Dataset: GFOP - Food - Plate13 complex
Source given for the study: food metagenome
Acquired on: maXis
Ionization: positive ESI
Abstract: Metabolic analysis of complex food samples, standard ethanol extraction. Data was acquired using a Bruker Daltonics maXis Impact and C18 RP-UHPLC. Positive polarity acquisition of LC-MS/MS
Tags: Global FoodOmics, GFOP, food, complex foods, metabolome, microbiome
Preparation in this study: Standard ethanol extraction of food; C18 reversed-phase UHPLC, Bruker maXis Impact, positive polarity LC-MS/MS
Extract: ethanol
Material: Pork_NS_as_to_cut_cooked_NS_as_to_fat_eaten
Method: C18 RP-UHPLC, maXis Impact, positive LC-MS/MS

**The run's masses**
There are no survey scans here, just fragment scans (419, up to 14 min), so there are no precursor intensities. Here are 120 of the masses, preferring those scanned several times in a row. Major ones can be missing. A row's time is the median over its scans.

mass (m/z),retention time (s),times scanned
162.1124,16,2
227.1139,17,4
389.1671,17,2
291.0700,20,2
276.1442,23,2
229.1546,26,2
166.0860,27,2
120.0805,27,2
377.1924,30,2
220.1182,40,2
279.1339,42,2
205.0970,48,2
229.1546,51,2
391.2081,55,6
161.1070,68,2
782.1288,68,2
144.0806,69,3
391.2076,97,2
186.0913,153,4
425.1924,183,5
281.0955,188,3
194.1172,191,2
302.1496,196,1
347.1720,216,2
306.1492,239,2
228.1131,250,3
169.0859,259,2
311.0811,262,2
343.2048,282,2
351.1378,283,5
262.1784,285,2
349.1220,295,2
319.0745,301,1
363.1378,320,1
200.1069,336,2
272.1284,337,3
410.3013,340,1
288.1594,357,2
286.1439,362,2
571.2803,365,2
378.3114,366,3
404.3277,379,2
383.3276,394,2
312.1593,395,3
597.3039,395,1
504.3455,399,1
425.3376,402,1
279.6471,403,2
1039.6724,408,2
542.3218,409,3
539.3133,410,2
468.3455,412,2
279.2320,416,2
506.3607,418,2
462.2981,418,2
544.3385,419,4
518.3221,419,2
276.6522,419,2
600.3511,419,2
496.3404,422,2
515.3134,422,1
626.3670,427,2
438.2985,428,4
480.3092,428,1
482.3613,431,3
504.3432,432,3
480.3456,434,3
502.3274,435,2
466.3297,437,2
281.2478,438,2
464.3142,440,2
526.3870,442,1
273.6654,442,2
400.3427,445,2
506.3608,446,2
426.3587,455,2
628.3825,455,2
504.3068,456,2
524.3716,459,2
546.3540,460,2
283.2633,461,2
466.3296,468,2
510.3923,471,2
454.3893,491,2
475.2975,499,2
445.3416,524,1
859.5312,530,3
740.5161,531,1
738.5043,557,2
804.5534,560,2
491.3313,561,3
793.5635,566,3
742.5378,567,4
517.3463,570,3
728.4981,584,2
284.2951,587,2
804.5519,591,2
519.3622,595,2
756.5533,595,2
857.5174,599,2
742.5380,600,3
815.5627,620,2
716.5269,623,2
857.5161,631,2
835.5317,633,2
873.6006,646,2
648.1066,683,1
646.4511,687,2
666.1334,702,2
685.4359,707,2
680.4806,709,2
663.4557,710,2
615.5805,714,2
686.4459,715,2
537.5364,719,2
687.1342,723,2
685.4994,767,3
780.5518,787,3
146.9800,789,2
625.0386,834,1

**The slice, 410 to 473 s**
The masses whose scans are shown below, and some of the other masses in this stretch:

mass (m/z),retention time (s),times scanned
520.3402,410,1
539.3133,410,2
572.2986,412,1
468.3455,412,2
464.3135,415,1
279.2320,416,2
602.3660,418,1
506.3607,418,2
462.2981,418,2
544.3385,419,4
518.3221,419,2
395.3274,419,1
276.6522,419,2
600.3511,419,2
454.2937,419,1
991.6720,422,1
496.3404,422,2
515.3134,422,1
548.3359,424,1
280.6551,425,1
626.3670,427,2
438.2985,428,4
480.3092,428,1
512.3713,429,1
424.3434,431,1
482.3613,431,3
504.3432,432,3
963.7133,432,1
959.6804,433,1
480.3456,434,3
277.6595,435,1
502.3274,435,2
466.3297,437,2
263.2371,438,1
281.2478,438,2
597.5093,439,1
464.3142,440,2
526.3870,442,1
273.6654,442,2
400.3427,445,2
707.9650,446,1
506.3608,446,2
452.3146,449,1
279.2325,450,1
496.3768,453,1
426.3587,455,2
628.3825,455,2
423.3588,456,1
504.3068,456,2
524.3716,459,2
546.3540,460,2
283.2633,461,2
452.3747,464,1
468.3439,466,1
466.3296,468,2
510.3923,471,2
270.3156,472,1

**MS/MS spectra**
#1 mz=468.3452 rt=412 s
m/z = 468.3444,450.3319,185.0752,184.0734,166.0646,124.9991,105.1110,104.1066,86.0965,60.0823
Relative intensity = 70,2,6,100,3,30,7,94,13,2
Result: Tentatively the lipid LPC O-15:0 (C23H50NO6P, [M+H]+).
Fragment ions: m/z 86.0965 C5H12N+; m/z 104.1066 C5H14NO+; m/z 124.9991 C2H6O4P+; m/z 184.0734 C5H15NO4P+; m/z 468.3444 C23H51NO6P+ precursor

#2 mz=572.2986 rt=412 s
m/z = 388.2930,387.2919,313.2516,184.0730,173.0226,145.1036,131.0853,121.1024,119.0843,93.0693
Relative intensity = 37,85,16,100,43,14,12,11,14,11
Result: Tentatively the lipid LPS 22:5 (C28H46NO9P, [M+H]+).
Fragment ions: m/z 93.0693 C7H9+; m/z 131.0853 C10H11+; m/z 184.0730 C5H15NO4P+; m/z 313.2516 C22H33O+

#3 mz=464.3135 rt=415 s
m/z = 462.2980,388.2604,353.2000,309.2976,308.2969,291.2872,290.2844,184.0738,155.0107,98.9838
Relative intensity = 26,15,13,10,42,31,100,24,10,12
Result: Ion C23H47NO6P+, likely [M+H]+ of C23H46NO6P; structure open. Class: Glycerophospholipids.
Fragment ions: m/z 98.9838 H4O4P+; m/z 155.0107 C3H8O5P+; m/z 184.0738 C5H15NO4P+; m/z 290.2844 C20H36N+; m/z 388.2604 C20H39NO4P+ (loss of C3H8O2)

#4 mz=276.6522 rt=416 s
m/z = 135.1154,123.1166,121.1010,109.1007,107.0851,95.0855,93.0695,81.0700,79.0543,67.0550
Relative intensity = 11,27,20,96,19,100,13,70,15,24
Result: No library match. No confident formula.

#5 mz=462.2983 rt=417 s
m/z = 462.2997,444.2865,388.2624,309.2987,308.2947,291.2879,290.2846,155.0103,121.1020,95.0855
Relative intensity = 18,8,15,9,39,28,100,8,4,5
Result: Likely the lipid LPE O-18:3 (C23H44NO6P, [M+H]+).
Fragment ions: m/z 95.0855 C7H11+; m/z 121.1020 C9H13+; m/z 155.0103 C3H8O5P+; m/z 290.2846 C20H36N+; m/z 308.2947 C20H38NO+; m/z 388.2624 C20H39NO4P+ (loss of C3H6O2); m/z 444.2865 C23H43NO5P+ (loss of H2O); m/z 462.2997 C23H45NO6P+ precursor

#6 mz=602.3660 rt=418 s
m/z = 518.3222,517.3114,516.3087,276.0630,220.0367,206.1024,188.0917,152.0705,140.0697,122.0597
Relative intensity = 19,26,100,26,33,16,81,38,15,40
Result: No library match. Candidate ion formulas, none certain: C27H57NO11P+, score 0.14; C32H53NNaO8+, score 0.13. Fragments with one fitting formula: 152.0705 C8H10NO2+, 122.0597 C7H8NO+.

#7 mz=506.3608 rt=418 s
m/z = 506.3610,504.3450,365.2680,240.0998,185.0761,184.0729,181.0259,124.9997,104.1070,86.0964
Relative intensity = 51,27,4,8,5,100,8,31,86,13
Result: Lipid LPC O-18:2 (C26H52NO6P, [M+H]+); chains and positions are not fixed.
Fragment ions: m/z 86.0964 C5H12N+; m/z 104.1070 C5H14NO+; m/z 124.9997 C2H6O4P+; m/z 181.0259 C5H10O5P+; m/z 184.0729 C5H15NO4P+; m/z 240.0998 C8H19NO5P+; m/z 506.3610 C26H53NO6P+ precursor

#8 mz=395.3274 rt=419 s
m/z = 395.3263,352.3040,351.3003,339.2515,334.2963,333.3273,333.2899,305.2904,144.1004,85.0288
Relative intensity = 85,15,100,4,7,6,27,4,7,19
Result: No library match. Candidate ion formulas, none certain: C23H43N2O3+, score 0.74. The first would be C23H42N2O3 as [M+H]+. If C23H43N2O3+: fragments: 351.3003 C21H39N2O2+, 333.3273 C22H41N2+, 333.2899 C21H37N2O+, 85.0288 C4H5O2+.

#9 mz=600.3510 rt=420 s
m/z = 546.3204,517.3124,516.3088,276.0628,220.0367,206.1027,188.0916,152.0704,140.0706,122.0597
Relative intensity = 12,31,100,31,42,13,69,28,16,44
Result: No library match. No confident formula. Fragments with one fitting formula: 152.0704 C8H10NO2+, 140.0706 C7H10NO2+, 122.0597 C7H8NO+.

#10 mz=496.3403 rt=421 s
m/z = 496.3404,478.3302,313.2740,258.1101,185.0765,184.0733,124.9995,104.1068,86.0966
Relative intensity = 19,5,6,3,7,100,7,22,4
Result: Lipid: LPC 16:0 (C24H50NO7P, [M+H]+).
Fragment ions: m/z 86.0966 C5H12N+; m/z 104.1068 C5H14NO+; m/z 124.9995 C2H6O4P+; m/z 184.0733 C5H15NO4P+; m/z 313.2740 C19H37O3+; m/z 478.3302 C24H49NO6P+ (loss of H2O); m/z 496.3404 C24H51NO7P+ precursor

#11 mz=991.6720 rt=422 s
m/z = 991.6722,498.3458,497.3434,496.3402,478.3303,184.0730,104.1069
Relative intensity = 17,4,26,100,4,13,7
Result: Elutes with scan 10, and together they fit one molecule, C24H50NO7P, as [M+H]+ there and [2M+H]+ here. The ion is then C48H101N2O14P2+.
Fragment ions: m/z 104.1069 C5H14NO+; m/z 184.0730 C5H15NO4P+; m/z 991.6722 C48H101N2O14P2+ precursor

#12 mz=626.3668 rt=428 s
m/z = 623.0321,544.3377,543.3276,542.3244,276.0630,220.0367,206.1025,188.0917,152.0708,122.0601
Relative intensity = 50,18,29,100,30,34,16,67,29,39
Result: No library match. No confident formula. Fragments with one fitting formula: 152.0708 C8H10NO2+, 122.0601 C7H8NO+.

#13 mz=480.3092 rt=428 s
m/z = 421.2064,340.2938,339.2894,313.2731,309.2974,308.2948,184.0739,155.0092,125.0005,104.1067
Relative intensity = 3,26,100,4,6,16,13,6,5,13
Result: Ion formula C23H47NO7P+; adduct and structure open. Class: Glycerophospholipids.
Fragment ions: m/z 104.1067 C5H14NO+; m/z 125.0005 C2H6O4P+; m/z 184.0739 C5H15NO4P+; m/z 308.2948 C20H38NO+; m/z 313.2731 C19H37O3+; m/z 339.2894 C21H39O3+

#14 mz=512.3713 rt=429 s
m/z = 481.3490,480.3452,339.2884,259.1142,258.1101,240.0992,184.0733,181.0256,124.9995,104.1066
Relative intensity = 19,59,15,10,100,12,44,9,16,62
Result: Ion C25H55NO7P+, likely [M+H]+ of C25H54NO7P; structure open. Class: Glycerophospholipids.
Candidates for C25H54NO7P [M+H]+, with the chance of each: 1-O-(2-methoxyhexadecyl)-glycerol-3-phosphocholine, CCCCCCCCCCCCCCC(COCC(O)COP(=O)([O-])OCC[N+](C)(C)C)OC, p=23%; CCCCCCCCCCCCCCCC(OC)OCC(O)COP(=O)([O-])OCC[N+](C)(C)C (in silico), p=13%; other, p=64%
Fragment ions: m/z 104.1066 C5H14NO+; m/z 124.9995 C2H6O4P+; m/z 181.0256 C5H10O5P+; m/z 184.0733 C5H15NO4P+; m/z 240.0992 C8H19NO5P+; m/z 258.1101 C8H21NO6P+; m/z 480.3452 C24H51NO6P+ (loss of CH4O)

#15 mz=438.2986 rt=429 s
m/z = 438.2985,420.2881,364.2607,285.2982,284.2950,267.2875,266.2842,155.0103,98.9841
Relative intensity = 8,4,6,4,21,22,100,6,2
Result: LPE O-16:1, C21H44NO6P, [M+H]+ (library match). Belongs to ether lysophosphatidylethanolamine.
Fragment ions: m/z 98.9841 H4O4P+; m/z 155.0103 C3H8O5P+; m/z 266.2842 C18H36N+; m/z 284.2950 C18H38NO+; m/z 364.2607 C18H39NO4P+ (loss of C3H6O2); m/z 420.2881 C21H43NO5P+ (loss of H2O); m/z 438.2985 C21H45NO6P+ precursor

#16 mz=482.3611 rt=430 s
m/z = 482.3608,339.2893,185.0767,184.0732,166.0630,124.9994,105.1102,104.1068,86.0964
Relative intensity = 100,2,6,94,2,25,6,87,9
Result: Ion formula C24H53NO6P+; adduct and structure open. Class: Glycerophospholipids.
Fragment ions: m/z 86.0964 C5H12N+; m/z 104.1068 C5H14NO+; m/z 124.9994 C2H6O4P+; m/z 184.0732 C5H15NO4P+; m/z 482.3608 C24H53NO6P+ precursor

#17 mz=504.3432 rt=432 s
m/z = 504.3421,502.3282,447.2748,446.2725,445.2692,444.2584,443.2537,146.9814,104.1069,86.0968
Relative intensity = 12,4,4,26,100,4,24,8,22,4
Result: Tentatively the lipid LPC O-16:0 (C24H52NO6P, [M+Na]+).
Fragment ions: m/z 86.0968 C5H12N+; m/z 104.1069 C5H14NO+; m/z 146.9814 C2H5NaO4P+; m/z 445.2692 C21H43NaO6P+ (loss of C3H9N); m/z 504.3421 C24H52NNaO6P+ precursor

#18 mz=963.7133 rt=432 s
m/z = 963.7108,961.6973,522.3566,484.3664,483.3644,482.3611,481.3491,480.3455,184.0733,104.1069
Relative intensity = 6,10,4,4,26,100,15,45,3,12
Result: Comes out with scan 17, and the two masses fit one molecule, C24H52NO6P, as [M+Na]+ there and [2M+H]+ here. That would make the ion C48H105N2O12P2+.
Fragment ions: m/z 104.1069 C5H14NO+; m/z 963.7108 C48H105N2O12P2+ precursor

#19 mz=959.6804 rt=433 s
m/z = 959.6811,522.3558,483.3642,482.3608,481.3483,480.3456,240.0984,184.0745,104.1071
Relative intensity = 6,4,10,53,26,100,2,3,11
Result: Ion formula probably C48H101N2O12P2+.
Fragment ions: m/z 104.1071 C5H14NO+; m/z 959.6811 C48H101N2O12P2+ precursor

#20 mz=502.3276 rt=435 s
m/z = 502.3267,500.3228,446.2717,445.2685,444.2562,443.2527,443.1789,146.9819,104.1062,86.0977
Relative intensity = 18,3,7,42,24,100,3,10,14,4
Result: Tentative: LPC O-16:1 (C24H50NO6P, [M+Na]+). (ether lysophosphatidylcholine).
Fragment ions: m/z 104.1062 C5H14NO+; m/z 146.9819 C2H5NaO4P+; m/z 443.2527 C21H41NaO6P+ (loss of C3H9N); m/z 445.2685 C21H43NaO6P+ (loss of C3H7N)

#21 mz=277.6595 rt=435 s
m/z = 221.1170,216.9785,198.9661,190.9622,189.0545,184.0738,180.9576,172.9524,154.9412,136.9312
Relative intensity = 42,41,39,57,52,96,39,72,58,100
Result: Reads as inorganic or metal-containing ion.

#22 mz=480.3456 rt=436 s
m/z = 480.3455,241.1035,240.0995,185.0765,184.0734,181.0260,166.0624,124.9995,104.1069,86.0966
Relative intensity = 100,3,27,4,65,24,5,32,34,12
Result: Appears at about the same time as scan 20, and together they fit one molecule, C24H50NO6P, as [M+Na]+ there and [M+H]+ here. That would make the ion C24H51NO6P+.
Fragment ions: m/z 86.0966 C5H12N+; m/z 104.1069 C5H14NO+; m/z 124.9995 C2H6O4P+; m/z 166.0624 C5H13NO3P+; m/z 181.0260 C5H10O5P+; m/z 184.0734 C5H15NO4P+; m/z 240.0995 C8H19NO5P+; m/z 480.3455 C24H51NO6P+ precursor

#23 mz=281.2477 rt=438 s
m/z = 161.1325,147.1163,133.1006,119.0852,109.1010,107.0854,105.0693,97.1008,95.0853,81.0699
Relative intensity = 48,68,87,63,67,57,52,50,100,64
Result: Ion formula C18H33O2+; adduct and structure open. Class: Fatty Acyls.
Fragment ions: m/z 81.0699 C6H9+; m/z 95.0853 C7H11+; m/z 97.1008 C7H13+; m/z 105.0693 C8H9+; m/z 107.0854 C8H11+; m/z 109.1010 C8H13+; m/z 119.0852 C9H11+; m/z 133.1006 C10H13+; m/z 147.1163 C11H15+

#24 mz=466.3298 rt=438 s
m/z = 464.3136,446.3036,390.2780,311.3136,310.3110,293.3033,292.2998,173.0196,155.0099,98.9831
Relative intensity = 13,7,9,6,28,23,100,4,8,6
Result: Likely the lipid LPE O-18:1 (C23H48NO6P, [M+H]+).
Fragment ions: m/z 98.9831 H4O4P+; m/z 155.0099 C3H8O5P+; m/z 292.2998 C20H38N+; m/z 310.3110 C20H40NO+; m/z 390.2780 C20H41NO4P+ (loss of C3H8O2)

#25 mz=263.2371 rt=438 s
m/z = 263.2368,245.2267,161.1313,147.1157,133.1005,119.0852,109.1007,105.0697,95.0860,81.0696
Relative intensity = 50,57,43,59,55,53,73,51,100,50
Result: Ion formula C18H31O+; adduct and structure open. Class: Fatty Acyls.
Fragment ions: m/z 81.0696 C6H9+; m/z 95.0860 C7H11+; m/z 105.0697 C8H9+; m/z 109.1007 C8H13+; m/z 119.0852 C9H11+; m/z 133.1005 C10H13+; m/z 147.1157 C11H15+; m/z 161.1313 C12H17+; m/z 245.2267 C18H29+ (loss of H2O); m/z 263.2368 C18H31O+ precursor

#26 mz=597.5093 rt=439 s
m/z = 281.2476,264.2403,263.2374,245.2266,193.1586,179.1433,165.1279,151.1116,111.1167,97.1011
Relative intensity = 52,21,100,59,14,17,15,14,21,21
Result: Ion formula C36H69O6+; adduct and structure open. Class: Fatty Acyls.
Fragment ions: m/z 97.1011 C7H13+; m/z 111.1167 C8H15+; m/z 151.1116 C10H15O+; m/z 165.1279 C11H17O+; m/z 179.1433 C12H19O+; m/z 193.1586 C13H21O+; m/z 245.2266 C18H29+; m/z 263.2374 C18H31O+; m/z 281.2476 C18H33O2+

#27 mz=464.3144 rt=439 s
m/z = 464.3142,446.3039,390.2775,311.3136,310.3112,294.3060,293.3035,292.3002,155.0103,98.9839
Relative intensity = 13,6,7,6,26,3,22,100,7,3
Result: Ion C23H47NO6P+, likely [M+H]+ of C23H46NO6P; structure open. Class: Glycerophospholipids.
Candidates for C23H46NO6P [M+H]+, with the chance of each: CCCCCC=CCC=CCCCCCCCCNCCOP(=O)(O)OCC(O)CO (in silico), p=14%; other, p=86%
Fragment ions: m/z 155.0103 C3H8O5P+; m/z 292.3002 C20H38N+; m/z 310.3112 C20H40NO+; m/z 390.2775 C20H41NO4P+ (loss of C3H6O2); m/z 446.3039 C23H45NO5P+ (loss of H2O); m/z 464.3142 C23H47NO6P+ precursor

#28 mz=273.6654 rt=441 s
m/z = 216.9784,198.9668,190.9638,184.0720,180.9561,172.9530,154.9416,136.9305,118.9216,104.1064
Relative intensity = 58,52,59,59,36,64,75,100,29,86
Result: Reads as inorganic or metal-containing ion.

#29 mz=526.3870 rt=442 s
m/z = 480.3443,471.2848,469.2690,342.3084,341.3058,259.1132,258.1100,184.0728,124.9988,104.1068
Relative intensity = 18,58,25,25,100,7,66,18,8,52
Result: Ion C26H57NO7P+, likely [M+H]+ of C26H56NO7P; structure open. Class: Glycerophospholipids.
Candidates for C26H56NO7P [M+H]+, with the chance of each: 1-O-(1-hydroxyoctadecyl)-glycero-3-phosphocholine, CCCCCCCCCCCCCCCCCC(O)OCC(O)COP(=O)([O-])OCC[N+](C)(C)C, p=27%; CCCCCCCCCCCCCCCCC(OC)OCC(O)COP(=O)([O-])OCC[N+](C)(C)C (in silico), p=6%; other, p=67%
Fragment ions: m/z 104.1068 C5H14NO+; m/z 124.9988 C2H6O4P+; m/z 184.0728 C5H15NO4P+; m/z 258.1100 C8H21NO6P+; m/z 341.3058 C21H41O3+; m/z 480.3443 C24H51NO6P+ (loss of C2H6O)

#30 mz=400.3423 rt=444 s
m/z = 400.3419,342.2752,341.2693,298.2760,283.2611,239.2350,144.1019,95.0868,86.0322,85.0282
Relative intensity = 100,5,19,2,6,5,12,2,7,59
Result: Lipid: CAR 16:0 (C23H45NO4, [M+H]+).
Fragment ions: m/z 85.0282 C4H5O2+; m/z 144.1019 C7H14NO2+; m/z 341.2693 C20H37O4+ (loss of C3H9N); m/z 400.3419 C23H46NO4+ precursor

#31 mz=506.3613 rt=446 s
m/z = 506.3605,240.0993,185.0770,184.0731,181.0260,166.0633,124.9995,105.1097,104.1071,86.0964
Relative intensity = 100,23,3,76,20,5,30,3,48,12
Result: Lipid LPC O-18:2 (C26H52NO6P, [M+H]+); chains and positions are not fixed.
Fragment ions: m/z 86.0964 C5H12N+; m/z 104.1071 C5H14NO+; m/z 124.9995 C2H6O4P+; m/z 166.0633 C5H13NO3P+; m/z 181.0260 C5H10O5P+; m/z 184.0731 C5H15NO4P+; m/z 240.0993 C8H19NO5P+; m/z 506.3605 C26H53NO6P+ precursor

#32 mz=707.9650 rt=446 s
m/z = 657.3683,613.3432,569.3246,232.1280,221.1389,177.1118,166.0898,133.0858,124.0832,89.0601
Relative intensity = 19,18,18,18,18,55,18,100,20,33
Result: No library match. No confident formula. Fragments with one fitting formula: 133.0858 C6H13O3+, 89.0601 C4H9O2+. Often a marker: 133.0858 (polyethylene glycol unit), 89.0601 (polyethylene glycol unit); isomers are possible.

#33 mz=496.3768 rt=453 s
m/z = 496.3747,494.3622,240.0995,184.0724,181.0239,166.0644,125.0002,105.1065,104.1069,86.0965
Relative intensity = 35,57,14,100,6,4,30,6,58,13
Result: Likely the lipid LPC O-17:0 (C25H54NO6P, [M+H]+).
Fragment ions: m/z 86.0965 C5H12N+; m/z 104.1069 C5H14NO+; m/z 125.0002 C2H6O4P+; m/z 184.0724 C5H15NO4P+; m/z 240.0995 C8H19NO5P+; m/z 496.3747 C25H55NO6P+ precursor

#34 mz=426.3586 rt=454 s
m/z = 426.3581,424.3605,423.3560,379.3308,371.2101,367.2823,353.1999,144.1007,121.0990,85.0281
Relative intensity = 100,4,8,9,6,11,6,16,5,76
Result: CAR 18:1, C25H47NO4, [M+H]+; acylcarnitine by its class-specific fragments.
Fragment ions: m/z 85.0281 C4H5O2+; m/z 367.2823 C22H39O4+ (loss of C3H9N); m/z 426.3581 C25H48NO4+ precursor

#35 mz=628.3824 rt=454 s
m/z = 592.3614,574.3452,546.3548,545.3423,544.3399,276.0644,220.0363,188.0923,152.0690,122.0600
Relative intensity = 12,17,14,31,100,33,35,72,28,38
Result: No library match. No confident formula. Precursor loses 2 H2O to 592.3614. Fragments with one fitting formula: 122.0600 C7H8NO+.

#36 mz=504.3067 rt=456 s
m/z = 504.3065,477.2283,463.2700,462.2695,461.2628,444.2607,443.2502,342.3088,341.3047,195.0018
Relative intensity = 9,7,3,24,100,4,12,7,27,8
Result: C23H48NO7P, [M+Na]+: LPE 18:0 or an isomer (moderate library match). Belongs to lysophosphatidylethanolamine.
Fragment ions: m/z 195.0018 C3H9NaO6P+; m/z 341.3047 C21H41O3+; m/z 461.2628 C21H43NaO7P+ (loss of C2H5N); m/z 504.3065 C23H48NNaO7P+ precursor

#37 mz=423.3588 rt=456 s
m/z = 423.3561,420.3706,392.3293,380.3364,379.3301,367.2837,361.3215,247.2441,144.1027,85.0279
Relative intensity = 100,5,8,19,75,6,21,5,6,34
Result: Ion formula probably C25H47N2O3+.
Candidates, with the chance of each: CCCCCCCCC=CCCCCCCCC1=NCC[N+]1(CCO)CCC(=O)[O-] as [M+H]+, p=12%; CCCCCCCCCCCCCCCCCCC1=NC=C[N+]1(CC(=O)O)C(C)O as [M]+, p=5%; other, p=83%
Fragment ions: m/z 85.0279 C4H5O2+; m/z 144.1027 C7H14NO2+; m/z 361.3215 C23H41N2O+ (loss of C2H6O2); m/z 379.3301 C23H43N2O2+ (loss of C2H4O); m/z 423.3561 C25H47N2O3+ precursor

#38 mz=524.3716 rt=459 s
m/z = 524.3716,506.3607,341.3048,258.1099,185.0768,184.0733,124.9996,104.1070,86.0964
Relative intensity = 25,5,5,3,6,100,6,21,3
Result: Lipid: LPC 18:0 (C26H54NO7P, [M+H]+).
Fragment ions: m/z 104.1070 C5H14NO+; m/z 124.9996 C2H6O4P+; m/z 184.0733 C5H15NO4P+; m/z 341.3048 C21H41O3+; m/z 506.3607 C26H53NO6P+ (loss of H2O); m/z 524.3716 C26H55NO7P+ precursor

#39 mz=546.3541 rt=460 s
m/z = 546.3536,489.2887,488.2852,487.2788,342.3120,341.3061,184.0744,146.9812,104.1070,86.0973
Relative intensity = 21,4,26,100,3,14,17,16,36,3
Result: Comes out with scan 38, and the two masses fit one molecule, C26H54NO7P, as [M+H]+ there and [M+Na]+ here. Level 3: C26H54NO7P | [M+Na]+ | LPC 18:0 or isomer. (lysophosphatidylcholine).
Fragment ions: m/z 104.1070 C5H14NO+; m/z 146.9812 C2H5NaO4P+; m/z 341.3061 C21H41O3+; m/z 487.2788 C23H45NaO7P+ (loss of C3H9N)

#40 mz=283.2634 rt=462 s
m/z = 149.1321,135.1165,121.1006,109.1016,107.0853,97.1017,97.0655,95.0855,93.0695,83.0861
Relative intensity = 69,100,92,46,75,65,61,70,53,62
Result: Ion formula C18H35O2+; adduct and structure open. Class: Fatty Acyls.
Fragment ions: m/z 83.0861 C6H11+; m/z 93.0695 C7H9+; m/z 95.0855 C7H11+; m/z 97.0655 C6H9O+; m/z 97.1017 C7H13+; m/z 107.0853 C8H11+; m/z 109.1016 C8H13+; m/z 121.1006 C9H13+; m/z 135.1165 C10H15+; m/z 149.1321 C11H17+

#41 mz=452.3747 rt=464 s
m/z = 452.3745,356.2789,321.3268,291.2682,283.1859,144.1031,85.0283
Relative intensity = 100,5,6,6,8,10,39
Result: Ion formula C27H50NO4+; adduct and structure open. Class: Fatty Acyls.
Fragment ions: m/z 85.0283 C4H5O2+; m/z 291.2682 C20H35O+; m/z 356.2789 C20H38NO4+ (loss of C7H12); m/z 452.3745 C27H50NO4+ precursor

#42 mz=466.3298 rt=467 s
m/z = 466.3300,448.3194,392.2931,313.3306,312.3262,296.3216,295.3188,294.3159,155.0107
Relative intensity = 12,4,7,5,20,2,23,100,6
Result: Ion C23H49NO6P+, likely [M+H]+ of C23H48NO6P; structure open. Class: Glycerophospholipids.
Candidates for C23H48NO6P [M+H]+, with the chance of each: CCCCCCCCC=CCCCCCCCCNCCOP(=O)(O)OCC(O)CO (in silico), p=9%; other, p=91%
Fragment ions: m/z 155.0107 C3H8O5P+; m/z 294.3159 C20H40N+; m/z 312.3262 C20H42NO+; m/z 392.2931 C20H43NO4P+ (loss of C3H6O2); m/z 448.3194 C23H47NO5P+ (loss of H2O); m/z 466.3300 C23H49NO6P+ precursor

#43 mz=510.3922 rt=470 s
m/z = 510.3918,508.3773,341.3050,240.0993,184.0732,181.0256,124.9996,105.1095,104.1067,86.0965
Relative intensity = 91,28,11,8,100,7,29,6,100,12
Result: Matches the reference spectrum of LPC O-18:0: C26H56NO6P, ion [M+H]+. Class: ether lysophosphatidylcholine.
Fragment ions: m/z 86.0965 C5H12N+; m/z 104.1067 C5H14NO+; m/z 124.9996 C2H6O4P+; m/z 184.0732 C5H15NO4P+; m/z 510.3918 C26H57NO6P+ precursor

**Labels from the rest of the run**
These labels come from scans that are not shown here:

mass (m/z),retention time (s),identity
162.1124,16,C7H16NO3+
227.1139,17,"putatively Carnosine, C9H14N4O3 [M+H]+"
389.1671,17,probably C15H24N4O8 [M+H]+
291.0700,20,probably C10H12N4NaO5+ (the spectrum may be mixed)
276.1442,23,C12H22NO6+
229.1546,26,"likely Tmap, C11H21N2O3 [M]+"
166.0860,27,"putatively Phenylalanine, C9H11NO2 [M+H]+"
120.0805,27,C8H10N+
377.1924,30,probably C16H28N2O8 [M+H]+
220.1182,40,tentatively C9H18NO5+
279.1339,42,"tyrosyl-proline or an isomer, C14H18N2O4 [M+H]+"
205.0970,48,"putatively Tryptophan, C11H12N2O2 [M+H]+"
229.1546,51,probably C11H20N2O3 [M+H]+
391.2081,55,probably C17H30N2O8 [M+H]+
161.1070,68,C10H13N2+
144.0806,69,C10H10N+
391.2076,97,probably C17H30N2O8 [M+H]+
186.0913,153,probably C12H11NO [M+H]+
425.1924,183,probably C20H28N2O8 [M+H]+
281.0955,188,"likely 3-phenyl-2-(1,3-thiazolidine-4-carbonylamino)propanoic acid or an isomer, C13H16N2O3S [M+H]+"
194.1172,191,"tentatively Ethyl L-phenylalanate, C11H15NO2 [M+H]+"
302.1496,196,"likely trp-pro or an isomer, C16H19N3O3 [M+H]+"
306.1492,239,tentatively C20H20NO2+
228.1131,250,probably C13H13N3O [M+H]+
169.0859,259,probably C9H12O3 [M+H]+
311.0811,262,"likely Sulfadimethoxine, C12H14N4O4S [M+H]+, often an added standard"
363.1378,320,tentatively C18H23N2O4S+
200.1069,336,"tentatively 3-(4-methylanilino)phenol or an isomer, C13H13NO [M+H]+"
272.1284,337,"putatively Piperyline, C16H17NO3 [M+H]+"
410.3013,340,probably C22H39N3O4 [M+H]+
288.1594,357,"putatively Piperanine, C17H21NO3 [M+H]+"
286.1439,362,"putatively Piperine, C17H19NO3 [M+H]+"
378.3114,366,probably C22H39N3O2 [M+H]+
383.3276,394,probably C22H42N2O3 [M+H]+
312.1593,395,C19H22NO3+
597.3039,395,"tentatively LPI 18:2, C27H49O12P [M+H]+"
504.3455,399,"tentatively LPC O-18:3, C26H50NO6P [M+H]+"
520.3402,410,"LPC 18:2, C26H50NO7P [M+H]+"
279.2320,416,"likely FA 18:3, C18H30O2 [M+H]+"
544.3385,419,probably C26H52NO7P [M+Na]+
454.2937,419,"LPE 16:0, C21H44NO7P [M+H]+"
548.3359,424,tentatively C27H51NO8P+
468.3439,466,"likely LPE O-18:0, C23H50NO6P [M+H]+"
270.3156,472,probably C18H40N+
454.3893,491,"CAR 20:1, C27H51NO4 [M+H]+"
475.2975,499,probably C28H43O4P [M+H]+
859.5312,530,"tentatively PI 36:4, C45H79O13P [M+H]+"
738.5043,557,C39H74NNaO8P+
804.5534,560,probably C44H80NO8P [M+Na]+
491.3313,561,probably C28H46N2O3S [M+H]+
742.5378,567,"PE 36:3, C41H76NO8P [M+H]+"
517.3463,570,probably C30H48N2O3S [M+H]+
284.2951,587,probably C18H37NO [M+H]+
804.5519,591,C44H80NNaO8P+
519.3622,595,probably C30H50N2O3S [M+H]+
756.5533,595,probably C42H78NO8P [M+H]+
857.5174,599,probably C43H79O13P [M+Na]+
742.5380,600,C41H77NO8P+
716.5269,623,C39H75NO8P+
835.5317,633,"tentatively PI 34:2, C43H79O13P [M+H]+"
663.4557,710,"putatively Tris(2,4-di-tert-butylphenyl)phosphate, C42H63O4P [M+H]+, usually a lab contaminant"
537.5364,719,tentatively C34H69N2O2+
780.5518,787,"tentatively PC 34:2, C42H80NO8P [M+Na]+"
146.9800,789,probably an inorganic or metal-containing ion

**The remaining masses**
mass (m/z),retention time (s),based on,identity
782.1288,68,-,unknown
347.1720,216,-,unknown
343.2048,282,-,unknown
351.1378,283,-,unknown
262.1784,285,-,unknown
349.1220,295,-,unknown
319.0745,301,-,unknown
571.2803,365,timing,probably [2M+H]+ of the molecule that gives 286.1439 (putatively Piperine)
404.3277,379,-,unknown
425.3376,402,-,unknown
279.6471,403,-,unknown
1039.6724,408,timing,probably [2M+H]+ of the molecule that gives 520.3402 (LPC 18:2)
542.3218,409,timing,probably [M+Na]+ of the molecule that gives 520.3402 (LPC 18:2)
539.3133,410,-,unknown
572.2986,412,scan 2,"tentatively LPS 22:5, C28H46NO9P [M+H]+"
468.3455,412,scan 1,"tentatively LPC O-15:0, C23H50NO6P [M+H]+"
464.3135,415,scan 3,probably C23H46NO6P [M+H]+
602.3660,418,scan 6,unknown
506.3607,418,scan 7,"LPC O-18:2, C26H52NO6P [M+H]+"
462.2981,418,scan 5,"likely LPE O-18:3, C23H44NO6P [M+H]+"
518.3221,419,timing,probably [M+Na]+ of the molecule that gives 496.3404 (LPC 16:0)
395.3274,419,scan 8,unknown
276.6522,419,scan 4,unknown
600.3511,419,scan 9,unknown
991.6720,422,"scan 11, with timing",probably [2M+H]+ of the molecule that gives 496.3404 (LPC 16:0)
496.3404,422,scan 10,"LPC 16:0, C24H50NO7P [M+H]+"
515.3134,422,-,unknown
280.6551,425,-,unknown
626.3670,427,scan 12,unknown
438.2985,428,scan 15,"putatively LPE O-16:1, C21H44NO6P [M+H]+"
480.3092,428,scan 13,C23H47NO7P+
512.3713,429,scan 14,probably C25H54NO7P [M+H]+
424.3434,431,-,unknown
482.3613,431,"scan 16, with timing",probably [M+H]+ of the molecule that gives 504.3432 (tentatively LPC O-16:0)
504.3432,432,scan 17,"tentatively LPC O-16:0, C24H52NO6P [M+Na]+"
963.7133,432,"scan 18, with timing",probably [2M+H]+ of the molecule that gives 504.3432 (tentatively LPC O-16:0)
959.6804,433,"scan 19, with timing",probably [2M+H]+ of the molecule that gives 502.3274 (tentatively LPC O-16:1 or an isomer)
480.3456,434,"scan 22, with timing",probably [M+H]+ of the molecule that gives 502.3274 (tentatively LPC O-16:1 or an isomer)
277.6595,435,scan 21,probably an inorganic or metal-containing ion
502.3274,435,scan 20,"tentatively LPC O-16:1 or an isomer, C24H50NO6P [M+Na]+"
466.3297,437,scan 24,"likely LPE O-18:1, C23H48NO6P [M+H]+"
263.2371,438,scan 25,C18H31O+
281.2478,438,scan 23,C18H33O2+
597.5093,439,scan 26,C36H69O6+
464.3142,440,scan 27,probably C23H46NO6P [M+H]+
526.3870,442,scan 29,probably C26H56NO7P [M+H]+
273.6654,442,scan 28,probably an inorganic or metal-containing ion
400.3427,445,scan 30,"CAR 16:0, C23H45NO4 [M+H]+"
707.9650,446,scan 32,unknown
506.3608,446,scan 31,"LPC O-18:2, C26H52NO6P [M+H]+"
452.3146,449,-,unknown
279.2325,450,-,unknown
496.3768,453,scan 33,"likely LPC O-17:0, C25H54NO6P [M+H]+"
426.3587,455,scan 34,"CAR 18:1, C25H47NO4 [M+H]+"
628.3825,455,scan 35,unknown
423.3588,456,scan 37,tentatively C25H47N2O3+
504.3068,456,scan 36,"tentatively LPE 18:0 or an isomer, C23H48NO7P [M+Na]+"
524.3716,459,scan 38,"LPC 18:0, C26H54NO7P [M+H]+"
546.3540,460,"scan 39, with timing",probably [M+Na]+ of the molecule that gives 524.3716 (LPC 18:0)
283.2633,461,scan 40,C18H35O2+
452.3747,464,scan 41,C27H50NO4+
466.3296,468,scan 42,probably C23H48NO6P [M+H]+
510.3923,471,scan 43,"putatively LPC O-18:0, C26H56NO6P [M+H]+"
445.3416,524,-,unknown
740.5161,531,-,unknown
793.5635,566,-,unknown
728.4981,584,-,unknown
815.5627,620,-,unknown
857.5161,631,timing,probably [M+Na]+ of the molecule that gives 835.5317 (tentatively PI 34:2)
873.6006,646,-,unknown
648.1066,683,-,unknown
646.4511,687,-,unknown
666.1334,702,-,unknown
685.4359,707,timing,"probably [M+Na]+ of the molecule that gives 663.4557 (putatively Tris(2,4-di-tert-butylphenyl)phosphate), usually a lab contaminant"
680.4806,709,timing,"probably [M+NH4]+ of the molecule that gives 663.4557 (putatively Tris(2,4-di-tert-butylphenyl)phosphate), usually a lab contaminant"
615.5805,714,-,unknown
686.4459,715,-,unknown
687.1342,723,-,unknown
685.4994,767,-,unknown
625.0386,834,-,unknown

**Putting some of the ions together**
- At 362 s, 2 masses probably come from one molecule, putatively Piperine (C17H19NO3): 286.1439 [M+H]+ and 571.2803 [2M+H]+.
- At 410 s, 3 masses probably come from one molecule, LPC 18:2 (C26H50NO7P): 520.3402 [M+H]+, 542.3218 [M+Na]+ and 1039.6724 [2M+H]+.
- At 422 s, 3 masses probably come from one molecule, LPC 16:0 (C24H50NO7P): 496.3404 [M+H]+, 518.3221 [M+Na]+ and 991.6720 [2M+H]+.
- At 432 s, 3 masses probably come from one molecule, tentatively LPC O-16:0 (C24H52NO6P): 504.3432 [M+Na]+, 482.3613 [M+H]+ and 963.7133 [2M+H]+.
- At 435 s, 3 masses probably come from one molecule, tentatively LPC O-16:1 or an isomer (C24H50NO6P): 502.3274 [M+Na]+, 480.3456 [M+H]+ and 959.6804 [2M+H]+.
- At 459 s, 2 masses probably come from one molecule, LPC 18:0 (C26H54NO7P): 524.3716 [M+H]+ and 546.3540 [M+Na]+.
- At 633 s, 2 masses probably come from one molecule, tentatively PI 34:2 (C43H79O13P): 835.5317 [M+H]+ and 857.5161 [M+Na]+.
- At 710 s, 3 masses probably come from one molecule, putatively Tris(2,4-di-tert-butylphenyl)phosphate (C42H63O4P), usually a lab contaminant: 663.4557 [M+H]+, 685.4359 [M+Na]+ and 680.4806 [M+NH4]+.